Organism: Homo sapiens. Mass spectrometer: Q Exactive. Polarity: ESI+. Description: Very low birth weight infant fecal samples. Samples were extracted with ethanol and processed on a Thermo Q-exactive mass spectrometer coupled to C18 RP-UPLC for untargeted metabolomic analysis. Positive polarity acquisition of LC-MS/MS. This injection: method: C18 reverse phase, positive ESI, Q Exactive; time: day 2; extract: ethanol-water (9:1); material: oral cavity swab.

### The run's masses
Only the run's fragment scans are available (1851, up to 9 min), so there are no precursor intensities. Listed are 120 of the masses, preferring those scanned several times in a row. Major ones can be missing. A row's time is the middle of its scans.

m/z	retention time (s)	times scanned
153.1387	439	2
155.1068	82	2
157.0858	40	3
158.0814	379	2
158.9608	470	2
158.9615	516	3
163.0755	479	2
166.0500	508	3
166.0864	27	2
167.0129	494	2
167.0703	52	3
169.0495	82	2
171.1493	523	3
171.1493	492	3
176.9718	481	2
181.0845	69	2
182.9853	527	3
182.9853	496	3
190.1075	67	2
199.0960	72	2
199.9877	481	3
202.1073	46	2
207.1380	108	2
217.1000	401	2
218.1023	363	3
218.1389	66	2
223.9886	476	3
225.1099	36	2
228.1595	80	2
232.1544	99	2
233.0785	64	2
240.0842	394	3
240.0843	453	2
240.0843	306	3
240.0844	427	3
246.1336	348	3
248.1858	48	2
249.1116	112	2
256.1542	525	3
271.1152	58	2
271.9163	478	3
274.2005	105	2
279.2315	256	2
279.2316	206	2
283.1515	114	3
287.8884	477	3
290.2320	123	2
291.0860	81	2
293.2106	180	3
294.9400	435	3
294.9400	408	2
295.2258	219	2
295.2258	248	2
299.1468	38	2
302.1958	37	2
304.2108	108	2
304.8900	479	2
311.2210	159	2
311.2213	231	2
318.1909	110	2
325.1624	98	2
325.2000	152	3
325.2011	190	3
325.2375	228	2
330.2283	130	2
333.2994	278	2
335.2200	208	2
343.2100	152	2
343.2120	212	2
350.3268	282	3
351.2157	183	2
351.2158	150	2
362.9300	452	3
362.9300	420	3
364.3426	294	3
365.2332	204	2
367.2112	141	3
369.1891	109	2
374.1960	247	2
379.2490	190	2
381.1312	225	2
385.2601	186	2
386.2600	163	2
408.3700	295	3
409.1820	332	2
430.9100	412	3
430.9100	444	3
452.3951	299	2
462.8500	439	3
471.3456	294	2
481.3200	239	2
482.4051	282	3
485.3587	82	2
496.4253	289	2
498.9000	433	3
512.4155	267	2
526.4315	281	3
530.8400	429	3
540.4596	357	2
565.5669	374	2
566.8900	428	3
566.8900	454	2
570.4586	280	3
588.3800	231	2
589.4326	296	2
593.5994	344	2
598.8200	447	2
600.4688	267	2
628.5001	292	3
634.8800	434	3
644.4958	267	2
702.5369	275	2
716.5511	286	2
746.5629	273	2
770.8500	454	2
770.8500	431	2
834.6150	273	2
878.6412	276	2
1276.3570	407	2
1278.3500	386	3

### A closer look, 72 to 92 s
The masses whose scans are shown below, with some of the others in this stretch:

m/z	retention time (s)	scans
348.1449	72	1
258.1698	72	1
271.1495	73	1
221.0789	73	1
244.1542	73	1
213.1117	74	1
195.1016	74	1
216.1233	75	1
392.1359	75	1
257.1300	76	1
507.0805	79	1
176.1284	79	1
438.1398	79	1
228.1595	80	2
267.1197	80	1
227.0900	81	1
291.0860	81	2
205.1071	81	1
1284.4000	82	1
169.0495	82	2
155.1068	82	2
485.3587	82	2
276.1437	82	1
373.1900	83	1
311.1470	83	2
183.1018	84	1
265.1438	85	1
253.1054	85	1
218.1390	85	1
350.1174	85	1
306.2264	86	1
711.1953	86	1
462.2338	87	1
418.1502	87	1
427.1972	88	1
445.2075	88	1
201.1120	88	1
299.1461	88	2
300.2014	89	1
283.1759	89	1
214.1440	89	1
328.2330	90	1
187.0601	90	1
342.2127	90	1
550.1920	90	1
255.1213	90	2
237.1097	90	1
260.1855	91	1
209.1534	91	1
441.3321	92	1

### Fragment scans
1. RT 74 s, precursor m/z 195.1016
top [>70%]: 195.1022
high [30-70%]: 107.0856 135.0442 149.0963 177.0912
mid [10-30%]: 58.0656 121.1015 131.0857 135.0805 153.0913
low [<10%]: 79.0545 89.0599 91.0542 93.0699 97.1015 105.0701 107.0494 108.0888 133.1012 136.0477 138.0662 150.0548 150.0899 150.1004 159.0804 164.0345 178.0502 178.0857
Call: Ion formula C11H15O3+; adduct and structure open. Estimated probability 1.00.
Peak formulas, by exact mass:
- 195.1022 = C11H15O3+ precursor
- 177.0912 = C11H13O2+ (H2O lost)
- 159.0804 = C11H11O+ (2 H2O lost)
- 153.0913 = C9H13O2+ (C2H2O lost)
- 149.0963 = C10H13O+ (CH2O2 lost)
- 135.0805 = C9H11O+ (C2H4O2 lost)
- 135.0442 = C8H7O2+ (C3H8O lost)
- 133.1012 = C10H13+ (CH2O3 lost)
- 131.0857 = C10H11+ (CH2O2 + H2O lost)
- 121.1015 = C9H13+ (C2H2O3 lost)
- 107.0856 = C8H11+ (C3H4O3 lost)
- 107.0494 = C7H7O+ (C4H8O2 lost)
- 105.0701 = C8H9+ (C3H6O3 lost)
- 97.1015 = C7H13+ (C4H2O3 lost)
- 93.0699 = C7H9+ (C4H6O3 lost)
- 91.0542 = C7H7+ (C4H8O3 lost)
- 79.0545 = C6H7+ (C5H8O3 lost)

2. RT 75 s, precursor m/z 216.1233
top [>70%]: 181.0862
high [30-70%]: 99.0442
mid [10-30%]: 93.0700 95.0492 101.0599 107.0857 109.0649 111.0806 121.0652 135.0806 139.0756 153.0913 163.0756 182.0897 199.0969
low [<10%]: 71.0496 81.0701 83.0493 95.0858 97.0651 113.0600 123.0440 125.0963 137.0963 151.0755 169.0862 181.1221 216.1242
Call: Ion formula C10H18NO4+; adduct and structure open. Estimated probability 1.00.
Peak formulas, by exact mass:
- 216.1242 = C10H18NO4+ precursor
- 199.0969 = C10H15O4+ (NH3 lost)
- 181.0862 = C10H13O3+ (H2O + NH3 lost)
- 169.0862 = C9H13O3+ (CH5NO lost)
- 163.0756 = C10H11O2+ (2 H2O + NH3 lost)
- 153.0913 = C9H13O2+ (CH5NO2 lost)
- 151.0755 = C9H11O2+
- 139.0756 = C8H11O2+ (C2H7NO2 lost)
- 137.0963 = C9H13O+ (CH5NO3 lost)
- 135.0806 = C9H11O+
- 125.0963 = C8H13O+ (C2H5NO3 lost)
- 121.0652 = C8H9O+
- 113.0600 = C6H9O2+ (C4H9NO2 lost)
- 111.0806 = C7H11O+ (C3H7NO3 lost)
- 109.0649 = C7H9O+ (C3H9NO3 lost)
- 107.0857 = C8H11+ (C2H7NO4 lost)
- 101.0599 = C5H9O2+ (C5H9NO2 lost)
- 99.0442 = C5H7O2+ (C5H11NO2 lost)
- 97.0651 = C6H9O+ (C4H9NO3 lost)
- 95.0492 = C6H7O+ (C4H11NO3 lost)
- 93.0700 = C7H9+ (C3H9NO4 lost)
- 83.0493 = C5H7O+ (C5H11NO3 lost)
- 81.0701 = C6H9+ (C4H9NO4 lost)
- 71.0496 = C4H7O+ (C6H11NO3 lost)

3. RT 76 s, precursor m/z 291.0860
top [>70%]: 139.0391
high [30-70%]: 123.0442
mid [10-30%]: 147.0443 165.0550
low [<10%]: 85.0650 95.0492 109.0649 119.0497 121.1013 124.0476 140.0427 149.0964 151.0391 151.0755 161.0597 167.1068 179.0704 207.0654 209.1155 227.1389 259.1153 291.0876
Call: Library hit: epicatechin; C15H14O6; [M+H]+; Oc1cc(O)c2c(c1)OC(c1ccc(O)c(O)c1)C(O)C2. Alternative with the same formula: 3`,4,4`,5,7-Pentahydroxyflavan (Oc1cc(O)c2c(c1)OC(c1ccc(O)c(O)c1)CC2O). Belongs to Phenylpropanoids and polyketides > Flavonoids.
Peak formulas, by exact mass:
- 291.0876 = C15H15O6+ precursor
- 207.0654 = C11H11O4+ (C4H4O2 lost)
- 179.0704 = C10H11O3+ (C5H4O3 lost)
- 165.0550 = C9H9O3+ (C6H6O3 lost)
- 161.0597 = C10H9O2+ (C5H6O4 lost)
- 151.0391 = C8H7O3+ (C7H8O3 lost)
- 147.0443 = C9H7O2+ (C6H8O4 lost)
- 139.0391 = C7H7O3+ (C8H8O3 lost)
- 123.0442 = C7H7O2+ (C8H8O4 lost)
- 119.0497 = C8H7O+ (C7H8O5 lost)
- 95.0492 = C6H7O+ (C9H8O5 lost)

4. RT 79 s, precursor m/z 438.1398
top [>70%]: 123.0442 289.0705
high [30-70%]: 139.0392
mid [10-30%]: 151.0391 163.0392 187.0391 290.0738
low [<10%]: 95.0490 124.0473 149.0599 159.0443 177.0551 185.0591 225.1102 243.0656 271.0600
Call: C20H24NO10+; most likely C20H20O10 as [M+NH4]+. No structure assigned. Estimated probability 0.99. Likely class: Flavonoids.
Peak formulas, by exact mass:
- 289.0705 = C15H13O6+ (C5H11NO4 lost)
- 243.0656 = C14H11O4+ (C6H13NO6 lost)
- 187.0391 = C11H7O3+
- 177.0551 = C10H9O3+
- 163.0392 = C9H7O3+
- 159.0443 = C10H7O2+
- 151.0391 = C8H7O3+
- 139.0392 = C7H7O3+
- 123.0442 = C7H7O2+

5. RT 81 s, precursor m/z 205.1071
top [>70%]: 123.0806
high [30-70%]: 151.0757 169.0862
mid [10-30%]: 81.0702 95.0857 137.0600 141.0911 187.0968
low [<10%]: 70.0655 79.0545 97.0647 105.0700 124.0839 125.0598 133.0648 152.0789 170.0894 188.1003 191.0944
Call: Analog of Hydroxysebacic acid (O=C(O)CCCCCCC(O)CC(=O)O); mass difference -14.0157, -CH2. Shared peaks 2, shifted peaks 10. So [M+H]+ of C9H16O5. The link is tentative.
Peak formulas, by exact mass:
- 187.0968 = C9H15O4+ (H2O lost)
- 169.0862 = C9H13O3+ (2 H2O lost)
- 151.0757 = C9H11O2+ (3 H2O lost)
- 141.0911 = C8H13O2+ (CH2O2 + H2O lost)
- 133.0648 = C9H9O+
- 105.0700 = C8H9+
- 95.0857 = C7H11+ (C2H6O5 lost)
- 81.0702 = C6H9+ (C3H8O5 lost)
- 79.0545 = C6H7+

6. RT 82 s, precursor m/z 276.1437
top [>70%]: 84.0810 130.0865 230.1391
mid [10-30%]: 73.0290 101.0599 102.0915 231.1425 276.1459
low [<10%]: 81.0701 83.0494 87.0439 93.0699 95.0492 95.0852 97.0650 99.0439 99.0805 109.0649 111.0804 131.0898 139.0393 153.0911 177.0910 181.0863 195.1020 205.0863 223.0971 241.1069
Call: C12H22NO6+; most likely C12H21NO6 as [M+H]+. No structure assigned. Estimated probability 0.86. Likely class: Carboxylic acids and derivatives.
Peak formulas, by exact mass:
- 276.1459 = C12H22NO6+ precursor
- 241.1069 = C12H17O5+ (H2O + NH3 lost)
- 230.1391 = C11H20NO4+ (CH2O2 lost)
- 223.0971 = C12H15O4+ (2 H2O + NH3 lost)
- 205.0863 = C12H13O3+
- 181.0863 = C10H13O3+
- 130.0865 = C6H12NO2+ (C6H10O4 lost)
- 111.0804 = C7H11O+ (C5H11NO5 lost)
- 102.0915 = C5H12NO+ (C7H10O5 lost)
- 101.0599 = C5H9O2+ (C7H13NO4 lost)
- 99.0805 = C6H11O+ (C6H11NO5 lost)
- 95.0492 = C6H7O+ (C6H15NO5 lost)
- 87.0439 = C4H7O2+ (C8H15NO4 lost)
- 84.0810 = C5H10N+ (C7H12O6 lost)
- 73.0290 = C3H5O2+

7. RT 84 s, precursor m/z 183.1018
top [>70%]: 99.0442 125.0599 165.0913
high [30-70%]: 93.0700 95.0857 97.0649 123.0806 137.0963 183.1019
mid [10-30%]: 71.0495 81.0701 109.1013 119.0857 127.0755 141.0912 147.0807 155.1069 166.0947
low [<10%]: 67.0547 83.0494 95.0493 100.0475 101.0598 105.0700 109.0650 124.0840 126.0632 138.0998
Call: Ion formula C10H15O3+; adduct and structure open. Estimated probability 1.00.
Peak formulas, by exact mass:
- 183.1019 = C10H15O3+ precursor
- 165.0913 = C10H13O2+ (H2O lost)
- 155.1069 = C9H15O2+ (CO lost)
- 147.0807 = C10H11O+ (2 H2O lost)
- 141.0912 = C8H13O2+ (C2H2O lost)
- 137.0963 = C9H13O+ (CH2O2 lost)
- 127.0755 = C7H11O2+ (C3H4O lost)
- 125.0599 = C7H9O2+ (C3H6O lost)
- 119.0857 = C9H11+ (CH2O2 + H2O lost)
- 109.1013 = C8H13+ (C2H2O3 lost)
- 109.0650 = C7H9O+ (C3H6O2 lost)
- 105.0700 = C8H9+ (C2H6O3 lost)
- 101.0598 = C5H9O2+ (C5H6O lost)
- 99.0442 = C5H7O2+ (C5H8O lost)
- 97.0649 = C6H9O+ (C4H6O2 lost)
- 95.0857 = C7H11+ (C3H4O3 lost)
- 95.0493 = C6H7O+ (C4H8O2 lost)
- 93.0700 = C7H9+ (C3H6O3 lost)
- 83.0494 = C5H7O+ (C5H8O2 lost)
- 81.0701 = C6H9+ (C4H6O3 lost)
- 71.0495 = C4H7O+ (C6H8O2 lost)
- 67.0547 = C5H7+ (C5H8O3 lost)

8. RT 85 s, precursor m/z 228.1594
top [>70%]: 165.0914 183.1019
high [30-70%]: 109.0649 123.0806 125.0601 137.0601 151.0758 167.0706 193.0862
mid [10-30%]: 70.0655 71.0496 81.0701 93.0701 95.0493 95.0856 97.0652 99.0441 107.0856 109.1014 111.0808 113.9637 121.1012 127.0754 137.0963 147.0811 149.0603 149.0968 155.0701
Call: Ion formula C12H22NO3+; adduct and structure open. Estimated probability 1.00.
Peak formulas, by exact mass:
- 183.1019 = C10H15O3+ (C2H7N lost)
- 165.0914 = C10H13O2+
- 155.0701 = C8H11O3+ (C4H11N lost)
- 151.0758 = C9H11O2+
- 149.0968 = C10H13O+
- 147.0811 = C10H11O+
- 137.0963 = C9H13O+ (C3H9NO2 lost)
- 127.0754 = C7H11O2+ (C5H11NO lost)
- 125.0601 = C7H9O2+ (C5H13NO lost)
- 121.1012 = C9H13+ (C3H9NO3 lost)
- 111.0808 = C7H11O+ (C5H11NO2 lost)
- 109.1014 = C8H13+ (C4H9NO3 lost)
- 109.0649 = C7H9O+ (C5H13NO2 lost)
- 107.0856 = C8H11+ (C4H11NO3 lost)
- 99.0441 = C5H7O2+ (C7H15NO lost)
- 97.0652 = C6H9O+ (C6H13NO2 lost)
- 95.0856 = C7H11+ (C5H11NO3 lost)
- 95.0493 = C6H7O+ (C6H15NO2 lost)
- 93.0701 = C7H9+ (C5H13NO3 lost)
- 81.0701 = C6H9+ (C6H13NO3 lost)
- 71.0496 = C4H7O+ (C8H15NO2 lost)

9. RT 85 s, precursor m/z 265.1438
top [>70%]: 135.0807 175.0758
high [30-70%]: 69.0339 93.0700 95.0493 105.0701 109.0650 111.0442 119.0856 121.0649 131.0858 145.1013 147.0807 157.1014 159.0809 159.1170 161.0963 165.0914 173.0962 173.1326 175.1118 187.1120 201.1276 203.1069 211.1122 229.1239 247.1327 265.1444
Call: Ion formula C15H21O4+; adduct and structure open. Estimated probability 1.00.
Peak formulas, by exact mass:
- 265.1444 = C15H21O4+ precursor
- 247.1327 = C15H19O3+ (H2O lost)
- 229.1239 = C15H17O2+ (2 H2O lost)
- 211.1122 = C15H15O+ (3 H2O lost)
- 203.1069 = C13H15O2+ (C2H6O2 lost)
- 201.1276 = C14H17O+ (CH2O2 + H2O lost)
- 187.1120 = C13H15O+ (C2H6O3 lost)
- 175.1118 = C12H15O+ (C3H6O3 lost)
- 175.0758 = C11H11O2+ (C4H10O2 lost)
- 173.1326 = C13H17+ (C2H4O4 lost)
- 173.0962 = C12H13O+ (C3H8O3 lost)
- 165.0914 = C10H13O2+ (C5H8O2 lost)
- 161.0963 = C11H13O+ (C4H8O3 lost)
- 159.1170 = C12H15+ (C3H6O4 lost)
- 159.0809 = C11H11O+ (C4H10O3 lost)
- 157.1014 = C12H13+ (C3H8O4 lost)
- 147.0807 = C10H11O+ (C5H10O3 lost)
- 145.1013 = C11H13+ (C4H8O4 lost)
- 135.0807 = C9H11O+ (C6H10O3 lost)
- 131.0858 = C10H11+ (C5H10O4 lost)
- 121.0649 = C8H9O+ (C7H12O3 lost)
- 119.0856 = C9H11+ (C6H10O4 lost)
- 111.0442 = C6H7O2+ (C9H14O2 lost)
- 109.0650 = C7H9O+ (C8H12O3 lost)
- 105.0701 = C8H9+ (C7H12O4 lost)
- 95.0493 = C6H7O+ (C9H14O3 lost)
- 93.0700 = C7H9+ (C8H12O4 lost)
- 69.0339 = C4H5O+ (C11H16O3 lost)

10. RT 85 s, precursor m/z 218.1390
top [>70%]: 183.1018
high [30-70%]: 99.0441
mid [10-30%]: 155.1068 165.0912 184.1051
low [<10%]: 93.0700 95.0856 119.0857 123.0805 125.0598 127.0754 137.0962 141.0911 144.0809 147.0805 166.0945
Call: C10H20NO4+; most likely C10H16O4 as [M+NH4]+. No structure assigned. Estimated probability 0.99.
Peak formulas, by exact mass:
- 183.1018 = C10H15O3+ (H2O + NH3 lost)
- 165.0912 = C10H13O2+ (2 H2O + NH3 lost)
- 155.1068 = C9H15O2+ (CH5NO2 lost)
- 141.0911 = C8H13O2+ (C2H7NO2 lost)
- 137.0962 = C9H13O+
- 127.0754 = C7H11O2+ (C3H9NO2 lost)
- 125.0598 = C7H9O2+
- 99.0441 = C5H7O2+ (C5H13NO2 lost)
Chance of each structure for C10H16O4 [M+NH4]+:
- 18% 6,9-dioxo-decanoic acid, CC(=O)CCC(=O)CCCCC(=O)O
- 82% other

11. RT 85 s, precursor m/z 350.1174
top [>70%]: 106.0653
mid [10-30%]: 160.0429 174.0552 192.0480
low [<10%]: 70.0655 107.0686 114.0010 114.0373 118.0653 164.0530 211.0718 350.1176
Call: C16H19N3O4S, seen as [M+H]+. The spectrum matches Ampicillin, CC1(C)SC2C(NC(=O)C(N)c3ccccc3)C(=O)N2C1C(=O)O (MSI level 2). (Organoheterocyclic compounds / Lactams).
Peak formulas, by exact mass:
- 350.1176 = C16H20N3O4S+ precursor
- 211.0718 = C9H11N2O4+ (C7H9NS lost)
- 192.0480 = C10H10NOS+ (C6H10N2O3 lost)
- 174.0552 = C10H8NO2+ (C6H12N2O2S lost)
- 164.0530 = C9H10NS+ (C7H10N2O4 lost)
- 160.0429 = C6H10NO2S+ (C10H10N2O2 lost)
- 118.0653 = C8H8N+
- 114.0373 = C5H8NS+
- 114.0010 = C4H4NOS+
- 106.0653 = C7H8N+ from *C(N)c1ccccc1
- 70.0655 = C4H8N+

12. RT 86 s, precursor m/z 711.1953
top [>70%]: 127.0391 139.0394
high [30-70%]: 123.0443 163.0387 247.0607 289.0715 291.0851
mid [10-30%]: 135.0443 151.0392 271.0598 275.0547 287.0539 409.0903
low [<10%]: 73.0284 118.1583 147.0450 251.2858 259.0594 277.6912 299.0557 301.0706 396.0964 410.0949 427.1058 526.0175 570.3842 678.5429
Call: C35H35O16+; most likely C35H34O16 as [M+H]+. No structure assigned. Estimated probability 0.95. Likely class: Flavonoids.
Peak formulas, by exact mass:
- 409.0903 = C22H17O8+
- 301.0706 = C16H13O6+
- 299.0557 = C16H11O6+
- 291.0851 = C15H15O6+
- 289.0715 = C15H13O6+
- 287.0539 = C15H11O6+
- 275.0547 = C14H11O6+
- 271.0598 = C15H11O5+
- 259.0594 = C14H11O5+
- 247.0607 = C13H11O5+
- 163.0387 = C9H7O3+
- 151.0392 = C8H7O3+
- 147.0450 = C9H7O2+
- 139.0394 = C7H7O3+
- 135.0443 = C8H7O2+
- 127.0391 = C6H7O3+
- 123.0443 = C7H7O2+
- 73.0284 = C3H5O2+
Chance of each structure for C35H34O16 [M+H]+:
- 16% Oc1cc(O)c2c(c1)OC(c1ccc(O)c(O)c1)C(OC1OCC(O)C(O)C1O)C2c1c(O)cc(O)c2c1OC(c1ccc(O)c(O)c1)C(O)C2 (in silico)
- 6% Oc1cc(O)c2c(c1)OC(c1ccc(O)c(O)c1)C(O)C2c1c(OC2OCC(O)C(O)C2O)cc(O)c2c1OC(c1ccc(O)c(O)c1)C(O)C2
- 78% other

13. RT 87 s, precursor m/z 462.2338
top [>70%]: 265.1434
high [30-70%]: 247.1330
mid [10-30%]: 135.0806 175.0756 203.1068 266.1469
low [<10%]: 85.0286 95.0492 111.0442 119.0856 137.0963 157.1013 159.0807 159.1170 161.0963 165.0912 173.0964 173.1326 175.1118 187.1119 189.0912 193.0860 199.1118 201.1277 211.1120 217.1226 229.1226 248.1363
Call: C21H36NO10+; most likely C21H32O10 as [M+NH4]+. No structure assigned. Estimated probability 0.99. Likely class: Prenol lipids.
Peak formulas, by exact mass:
- 265.1434 = C15H21O4+ (C6H15NO6 lost)
- 247.1330 = C15H19O3+
- 229.1226 = C15H17O2+
- 217.1226 = C14H17O2+
- 211.1120 = C15H15O+
- 203.1068 = C13H15O2+
- 201.1277 = C14H17O+
- 199.1118 = C14H15O+
- 187.1119 = C13H15O+
- 175.1118 = C12H15O+
- 175.0756 = C11H11O2+
- 165.0912 = C10H13O2+
- 161.0963 = C11H13O+
- 159.1170 = C12H15+
- 159.0807 = C11H11O+
- 157.1013 = C12H13+
- 137.0963 = C9H13O+
- 135.0806 = C9H11O+
- 119.0856 = C9H11+
- 111.0442 = C6H7O2+
- 95.0492 = C6H7O+
- 85.0286 = C4H5O2+
Chance of each structure for C21H32O10 [M+NH4]+:
- 28% dihydrophaseic acid 4-O-glucoside, CC(C=CC1(O)C2(C)COC1(C)CC(OC1OC(CO)C(O)C(O)C1O)C2)=CC(=O)O
- 5% CC1C2(OC3OC(CO)C(O)C(O)C3O)CC34CC(=O)OC3(CC(O)C4C)C1(C)CO2
- 67% other

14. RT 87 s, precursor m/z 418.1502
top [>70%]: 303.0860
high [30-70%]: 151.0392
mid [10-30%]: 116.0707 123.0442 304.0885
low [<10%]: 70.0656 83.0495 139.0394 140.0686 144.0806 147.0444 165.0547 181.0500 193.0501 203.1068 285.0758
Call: C21H24NO8+; most likely C21H23NO8 as [M+H]+. No structure assigned. Estimated probability 0.98. Likely class: Flavonoids.
Peak formulas, by exact mass:
- 303.0860 = C16H15O6+ (C5H9NO2 lost)
- 193.0501 = C10H9O4+
- 181.0500 = C9H9O4+
- 165.0547 = C9H9O3+
- 151.0392 = C8H7O3+
- 147.0444 = C9H7O2+
- 144.0806 = C10H10N+
- 139.0394 = C7H7O3+
- 123.0442 = C7H7O2+
- 116.0707 = C5H10NO2+
- 83.0495 = C5H7O+
Chance of each structure for C21H23NO8 [M+H]+:
- 17% O=C(O)C1CCCN1Cc1c(O)cc(O)c2c1OC(c1ccc(O)c(O)c1)C(O)C2 (in silico)
- 83% other

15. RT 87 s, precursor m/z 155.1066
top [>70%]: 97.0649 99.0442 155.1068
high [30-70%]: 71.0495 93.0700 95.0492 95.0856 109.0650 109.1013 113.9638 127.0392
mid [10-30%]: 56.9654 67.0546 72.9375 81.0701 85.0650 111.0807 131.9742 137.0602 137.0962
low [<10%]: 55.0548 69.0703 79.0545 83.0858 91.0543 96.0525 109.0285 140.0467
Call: Ion formula C9H15O2+; adduct and structure open. Possibly formed in the source. Estimated probability 1.00.
Peak formulas, by exact mass:
- 155.1068 = C9H15O2+ precursor
- 137.0962 = C9H13O+ (H2O lost)
- 111.0807 = C7H11O+ (C2H4O lost)
- 109.1013 = C8H13+ (CH2O2 lost)
- 109.0650 = C7H9O+ (C2H6O lost)
- 99.0442 = C5H7O2+ (C4H8 lost)
- 97.0649 = C6H9O+ (C3H6O lost)
- 95.0856 = C7H11+ (C2H4O2 lost)
- 95.0492 = C6H7O+ (C3H8O lost)
- 93.0700 = C7H9+ (C2H6O2 lost)
- 91.0543 = C7H7+
- 85.0650 = C5H9O+ (C4H6O lost)
- 83.0858 = C6H11+ (C3H4O2 lost)
- 81.0701 = C6H9+ (C3H6O2 lost)
- 79.0545 = C6H7+ (C3H8O2 lost)
- 71.0495 = C4H7O+ (C5H8O lost)
- 69.0703 = C5H9+ (C4H6O2 lost)
- 67.0546 = C5H7+ (C4H8O2 lost)
- 55.0548 = C4H7+ (C5H8O2 lost)

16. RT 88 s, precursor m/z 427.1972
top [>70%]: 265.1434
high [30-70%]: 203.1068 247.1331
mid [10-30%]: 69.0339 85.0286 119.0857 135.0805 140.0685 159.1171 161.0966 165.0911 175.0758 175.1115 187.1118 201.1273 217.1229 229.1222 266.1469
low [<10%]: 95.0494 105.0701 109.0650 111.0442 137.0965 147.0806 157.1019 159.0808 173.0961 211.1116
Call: Elutes with scan 13, and the two masses fit one molecule, C21H32O10, as [M+NH4]+ there and [M+H-H2O]+ here. That would make the ion C21H31O9+.
Peak formulas, by exact mass:
- 265.1434 = C15H21O4+ (C6H10O5 lost)
- 247.1331 = C15H19O3+ (C6H12O6 lost)
- 229.1222 = C15H17O2+ (C6H14O7 lost)
- 217.1229 = C14H17O2+
- 211.1116 = C15H15O+
- 201.1273 = C14H17O+
- 187.1118 = C13H15O+
- 175.0758 = C11H11O2+
- 173.0961 = C12H13O+
- 161.0966 = C11H13O+
- 159.1171 = C12H15+
- 159.0808 = C11H11O+
- 157.1019 = C12H13+
- 147.0806 = C10H11O+
- 135.0805 = C9H11O+
- 119.0857 = C9H11+
- 111.0442 = C6H7O2+
- 109.0650 = C7H9O+
- 105.0701 = C8H9+
- 95.0494 = C6H7O+
- 85.0286 = C4H5O2+

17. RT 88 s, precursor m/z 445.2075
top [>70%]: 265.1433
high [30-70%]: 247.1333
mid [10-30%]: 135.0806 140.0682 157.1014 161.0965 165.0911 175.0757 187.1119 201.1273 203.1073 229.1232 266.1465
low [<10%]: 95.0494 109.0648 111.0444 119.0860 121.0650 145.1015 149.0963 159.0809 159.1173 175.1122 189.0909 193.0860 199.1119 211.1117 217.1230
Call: Appears at about the same time as scan 13, and the two masses fit one molecule, C21H32O10, as [M+NH4]+ there and [M+H]+ here. Level 3: C21H32O10 | [M+H]+ | OC1C(O)C(CO)OC(OC2CC3(C)COC(C)(C2)C3(O)C=CC(C)=CC(=O)O)C1O or isomer. (Lipids and lipid-like molecules / Prenol lipids).
Peak formulas, by exact mass:
- 265.1433 = C15H21O4+ (C6H12O6 lost)
- 247.1333 = C15H19O3+ (C6H14O7 lost)
- 229.1232 = C15H17O2+
- 217.1230 = C14H17O2+
- 211.1117 = C15H15O+
- 201.1273 = C14H17O+
- 199.1119 = C14H15O+
- 193.0860 = C11H13O3+
- 189.0909 = C12H13O2+
- 187.1119 = C13H15O+
- 175.0757 = C11H11O2+
- 161.0965 = C11H13O+
- 159.1173 = C12H15+
- 159.0809 = C11H11O+
- 157.1014 = C12H13+
- 145.1015 = C11H13+
- 135.0806 = C9H11O+
- 121.0650 = C8H9O+
- 119.0860 = C9H11+
- 111.0444 = C6H7O2+
- 109.0648 = C7H9O+
- 95.0494 = C6H7O+

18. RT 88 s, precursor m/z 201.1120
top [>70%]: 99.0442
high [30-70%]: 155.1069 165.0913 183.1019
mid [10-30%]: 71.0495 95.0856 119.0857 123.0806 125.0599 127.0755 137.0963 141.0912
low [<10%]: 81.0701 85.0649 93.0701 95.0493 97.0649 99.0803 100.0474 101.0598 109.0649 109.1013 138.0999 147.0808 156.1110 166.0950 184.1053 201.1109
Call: Comes out with scan 10, and together they fit one molecule, C10H16O4, as [M+NH4]+ there and [M+H]+ here. That would make the ion C10H17O4+.
Peak formulas, by exact mass:
- 201.1109 = C10H17O4+ precursor
- 183.1019 = C10H15O3+ (H2O lost)
- 165.0913 = C10H13O2+ (2 H2O lost)
- 155.1069 = C9H15O2+ (CH2O2 lost)
- 147.0808 = C10H11O+ (3 H2O lost)
- 141.0912 = C8H13O2+ (C2H4O2 lost)
- 137.0963 = C9H13O+ (CH2O2 + H2O lost)
- 127.0755 = C7H11O2+ (C3H6O2 lost)
- 125.0599 = C7H9O2+ (C3H8O2 lost)
- 119.0857 = C9H11+
- 109.1013 = C8H13+ (C2H4O4 lost)
- 109.0649 = C7H9O+ (C3H8O3 lost)
- 99.0442 = C5H7O2+ (C5H10O2 lost)
- 97.0649 = C6H9O+ (C4H8O3 lost)
- 95.0856 = C7H11+ (C3H6O4 lost)
- 95.0493 = C6H7O+ (C4H10O3 lost)
- 93.0701 = C7H9+ (C3H8O4 lost)
- 81.0701 = C6H9+ (C4H8O4 lost)
- 71.0495 = C4H7O+ (C6H10O3 lost)

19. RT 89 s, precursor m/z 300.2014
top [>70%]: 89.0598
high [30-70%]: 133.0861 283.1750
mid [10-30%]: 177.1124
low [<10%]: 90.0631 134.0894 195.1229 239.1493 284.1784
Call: C12H26O7, seen as [M+NH4]+; assigned to Hexaethylene glycol, OCCOCCOCCOCCOCCOCCO. Estimated probability 0.94. Likely class: Organooxygen compounds.
Peak formulas, by exact mass:
- 283.1750 = C12H27O7+ (NH3 lost)
- 133.0861 = C6H13O3+ from *CCOCCOCCO
- 89.0598 = C4H9O2+ from *CCOCCO
Chance of each structure for C12H26O7 [M+NH4]+:
- 94% Hexaethylene glycol, OCCOCCOCCOCCOCCOCCO
- 6% other

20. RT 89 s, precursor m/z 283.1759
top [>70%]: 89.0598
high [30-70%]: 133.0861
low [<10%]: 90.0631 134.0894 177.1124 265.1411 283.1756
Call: Comes out with scan 19, and the two masses fit one molecule, C12H26O7, as [M+NH4]+ there and [M+H]+ here. Putatively Hexaethylene glycol (C12H26O7, [M+H]+): OCCOCCOCCOCCOCCOCCO. (Organic oxygen compounds / Organooxygen compounds).
Peak formulas, by exact mass:
- 283.1756 = C12H27O7+ precursor
- 177.1124 = C8H17O4+ from *CCOCCOCCOCCO
- 133.0861 = C6H13O3+ from *CCOCCOCCO
- 89.0598 = C4H9O2+ from *CCOCCO

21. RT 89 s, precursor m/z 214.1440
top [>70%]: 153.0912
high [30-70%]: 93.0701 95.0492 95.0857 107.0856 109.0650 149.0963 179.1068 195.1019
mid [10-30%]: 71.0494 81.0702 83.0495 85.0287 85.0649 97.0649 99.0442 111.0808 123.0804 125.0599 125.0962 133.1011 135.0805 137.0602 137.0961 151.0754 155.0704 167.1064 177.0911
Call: C11H20NO3+; most likely C11H16O3 as [M+NH4]+. No structure assigned. Estimated probability 0.95.
Peak formulas, by exact mass:
- 179.1068 = C11H15O2+ (H2O + NH3 lost)
- 167.1064 = C10H15O2+ (CH5NO lost)
- 155.0704 = C8H11O3+ (C3H9N lost)
- 153.0912 = C9H13O2+ (C2H7NO lost)
- 151.0754 = C9H11O2+
- 149.0963 = C10H13O+
- 137.0961 = C9H13O+ (C2H7NO2 lost)
- 137.0602 = C8H9O2+
- 135.0805 = C9H11O+
- 133.1011 = C10H13+
- 125.0962 = C8H13O+ (C3H7NO2 lost)
- 125.0599 = C7H9O2+ (C4H11NO lost)
- 111.0808 = C7H11O+ (C4H9NO2 lost)
- 109.0650 = C7H9O+ (C4H11NO2 lost)
- 107.0856 = C8H11+ (C3H9NO3 lost)
- 99.0442 = C5H7O2+ (C6H13NO lost)
- 97.0649 = C6H9O+ (C5H11NO2 lost)
- 95.0857 = C7H11+ (C4H9NO3 lost)
- 95.0492 = C6H7O+ (C5H13NO2 lost)
- 93.0701 = C7H9+ (C4H11NO3 lost)
- 85.0649 = C5H9O+ (C6H11NO2 lost)
- 85.0287 = C4H5O2+ (C7H15NO lost)
- 83.0495 = C5H7O+ (C6H13NO2 lost)
- 81.0702 = C6H9+ (C5H11NO3 lost)
- 71.0494 = C4H7O+ (C7H13NO2 lost)

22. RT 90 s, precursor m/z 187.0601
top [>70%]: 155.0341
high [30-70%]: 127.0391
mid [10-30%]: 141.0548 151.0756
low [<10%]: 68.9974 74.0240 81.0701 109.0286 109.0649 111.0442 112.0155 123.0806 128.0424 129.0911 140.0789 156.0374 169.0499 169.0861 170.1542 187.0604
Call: C8H11O5+; most likely C8H10O5 as [M+H]+. No structure assigned. Estimated probability 0.96.
Peak formulas, by exact mass:
- 187.0604 = C8H11O5+ precursor
- 155.0341 = C7H7O4+ (CH4O lost)
- 141.0548 = C7H9O3+ (CH2O2 lost)
- 127.0391 = C6H7O3+ (C2H4O2 lost)
- 111.0442 = C6H7O2+ (C2H4O3 lost)
- 109.0649 = C7H9O+ (CH2O4 lost)
- 109.0286 = C6H5O2+ (C2H6O3 lost)
Chance of each structure for C8H10O5 [M+H]+:
- 8% 5,6-dimethoxybenzene-1,2,4-triol, COc1c(O)cc(O)c(O)c1OC
- 7% 3,6-dimethoxybenzene-1,2,4-triol, COc1cc(O)c(OC)c(O)c1O (in silico)
- 4% 2,4-dimethoxybenzene-1,3,5-triol, COc1c(O)cc(O)c(OC)c1O
- 4% 4R-Talactone B, COC(=O)CC1=C(O)C(=O)OC1C
- 77% other

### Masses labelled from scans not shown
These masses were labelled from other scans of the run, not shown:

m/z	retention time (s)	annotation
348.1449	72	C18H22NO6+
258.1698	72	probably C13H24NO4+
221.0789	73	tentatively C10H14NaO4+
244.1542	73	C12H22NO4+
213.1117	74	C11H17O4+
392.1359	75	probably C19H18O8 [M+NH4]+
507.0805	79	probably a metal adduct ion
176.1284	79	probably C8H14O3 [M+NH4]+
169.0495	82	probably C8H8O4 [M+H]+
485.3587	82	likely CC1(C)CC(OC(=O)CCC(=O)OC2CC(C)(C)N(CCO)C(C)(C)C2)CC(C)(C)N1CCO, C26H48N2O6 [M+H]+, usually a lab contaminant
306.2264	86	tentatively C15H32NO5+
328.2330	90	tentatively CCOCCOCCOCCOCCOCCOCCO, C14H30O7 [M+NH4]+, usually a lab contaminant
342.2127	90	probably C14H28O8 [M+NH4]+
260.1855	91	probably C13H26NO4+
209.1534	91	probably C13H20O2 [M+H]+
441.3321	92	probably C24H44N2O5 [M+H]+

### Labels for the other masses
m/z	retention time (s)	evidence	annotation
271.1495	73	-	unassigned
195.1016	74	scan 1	C11H15O3+
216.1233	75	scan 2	C10H18NO4+
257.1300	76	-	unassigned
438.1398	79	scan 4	probably C20H20O10 [M+NH4]+
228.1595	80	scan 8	C12H22NO3+
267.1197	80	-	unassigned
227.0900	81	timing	probably [M+Na]+ of the molecule that gives 205.1071 (C9H16O5)
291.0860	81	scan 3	putatively epicatechin or an isomer, C15H14O6 [M+H]+
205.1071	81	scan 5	probably C9H16O5 [M+H]+
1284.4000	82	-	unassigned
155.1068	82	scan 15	C9H15O2+
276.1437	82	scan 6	probably C12H21NO6 [M+H]+
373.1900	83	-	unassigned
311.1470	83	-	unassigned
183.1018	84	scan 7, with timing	probably [M+H-H2O]+ of the molecule that gives 218.1390 (C10H16O4)
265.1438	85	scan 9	C15H21O4+
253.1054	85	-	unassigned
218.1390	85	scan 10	probably C10H16O4 [M+NH4]+
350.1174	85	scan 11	putatively Ampicillin, C16H19N3O4S [M+H]+
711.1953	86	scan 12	probably C35H34O16 [M+H]+
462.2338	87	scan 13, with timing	probably [M+NH4]+ of the molecule that gives 445.2075 (C21H32O10)
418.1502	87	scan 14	probably C21H23NO8 [M+H]+
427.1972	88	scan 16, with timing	probably [M+H-H2O]+ of the molecule that gives 445.2075 (C21H32O10)
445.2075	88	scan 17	tentatively CC(C=CC1(O)C2(C)COC1(C)CC(OC1OC(CO)C(O)C(O)C1O)C2)=CC(=O)O or an isomer, C21H32O10 [M+H]+
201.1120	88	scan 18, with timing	probably [M+H]+ of the molecule that gives 218.1390 (C10H16O4)
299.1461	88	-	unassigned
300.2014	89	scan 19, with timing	probably [M+NH4]+ of the molecule that gives 283.1759 (putatively Hexaethylene glycol), usually a lab contaminant
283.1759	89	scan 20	putatively Hexaethylene glycol, C12H26O7 [M+H]+, usually a lab contaminant
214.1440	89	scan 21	probably C11H16O3 [M+NH4]+
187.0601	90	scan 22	probably C8H10O5 [M+H]+
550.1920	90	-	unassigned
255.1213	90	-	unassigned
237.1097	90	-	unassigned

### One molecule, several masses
- At 81 s, 2 masses probably come from one molecule, C9H16O5: 205.1071 [M+H]+ and 227.0900 [M+Na]+.
- At 85 s, 3 masses probably come from one molecule, C10H16O4: 218.1390 [M+NH4]+, 201.1120 [M+H]+ and 183.1018 [M+H-H2O]+.
- At 88 s, 3 masses probably come from one molecule, tentatively CC(C=CC1(O)C2(C)COC1(C)CC(OC1OC(CO)C(O)C(O)C1O)C2)=CC(=O)O or an isomer (C21H32O10): 445.2075 [M+H]+, 462.2338 [M+NH4]+ and 427.1972 [M+H-H2O]+.
- At 89 s, 2 masses probably come from one molecule, putatively Hexaethylene glycol (C12H26O7), usually a lab contaminant: 283.1759 [M+H]+ and 300.2014 [M+NH4]+.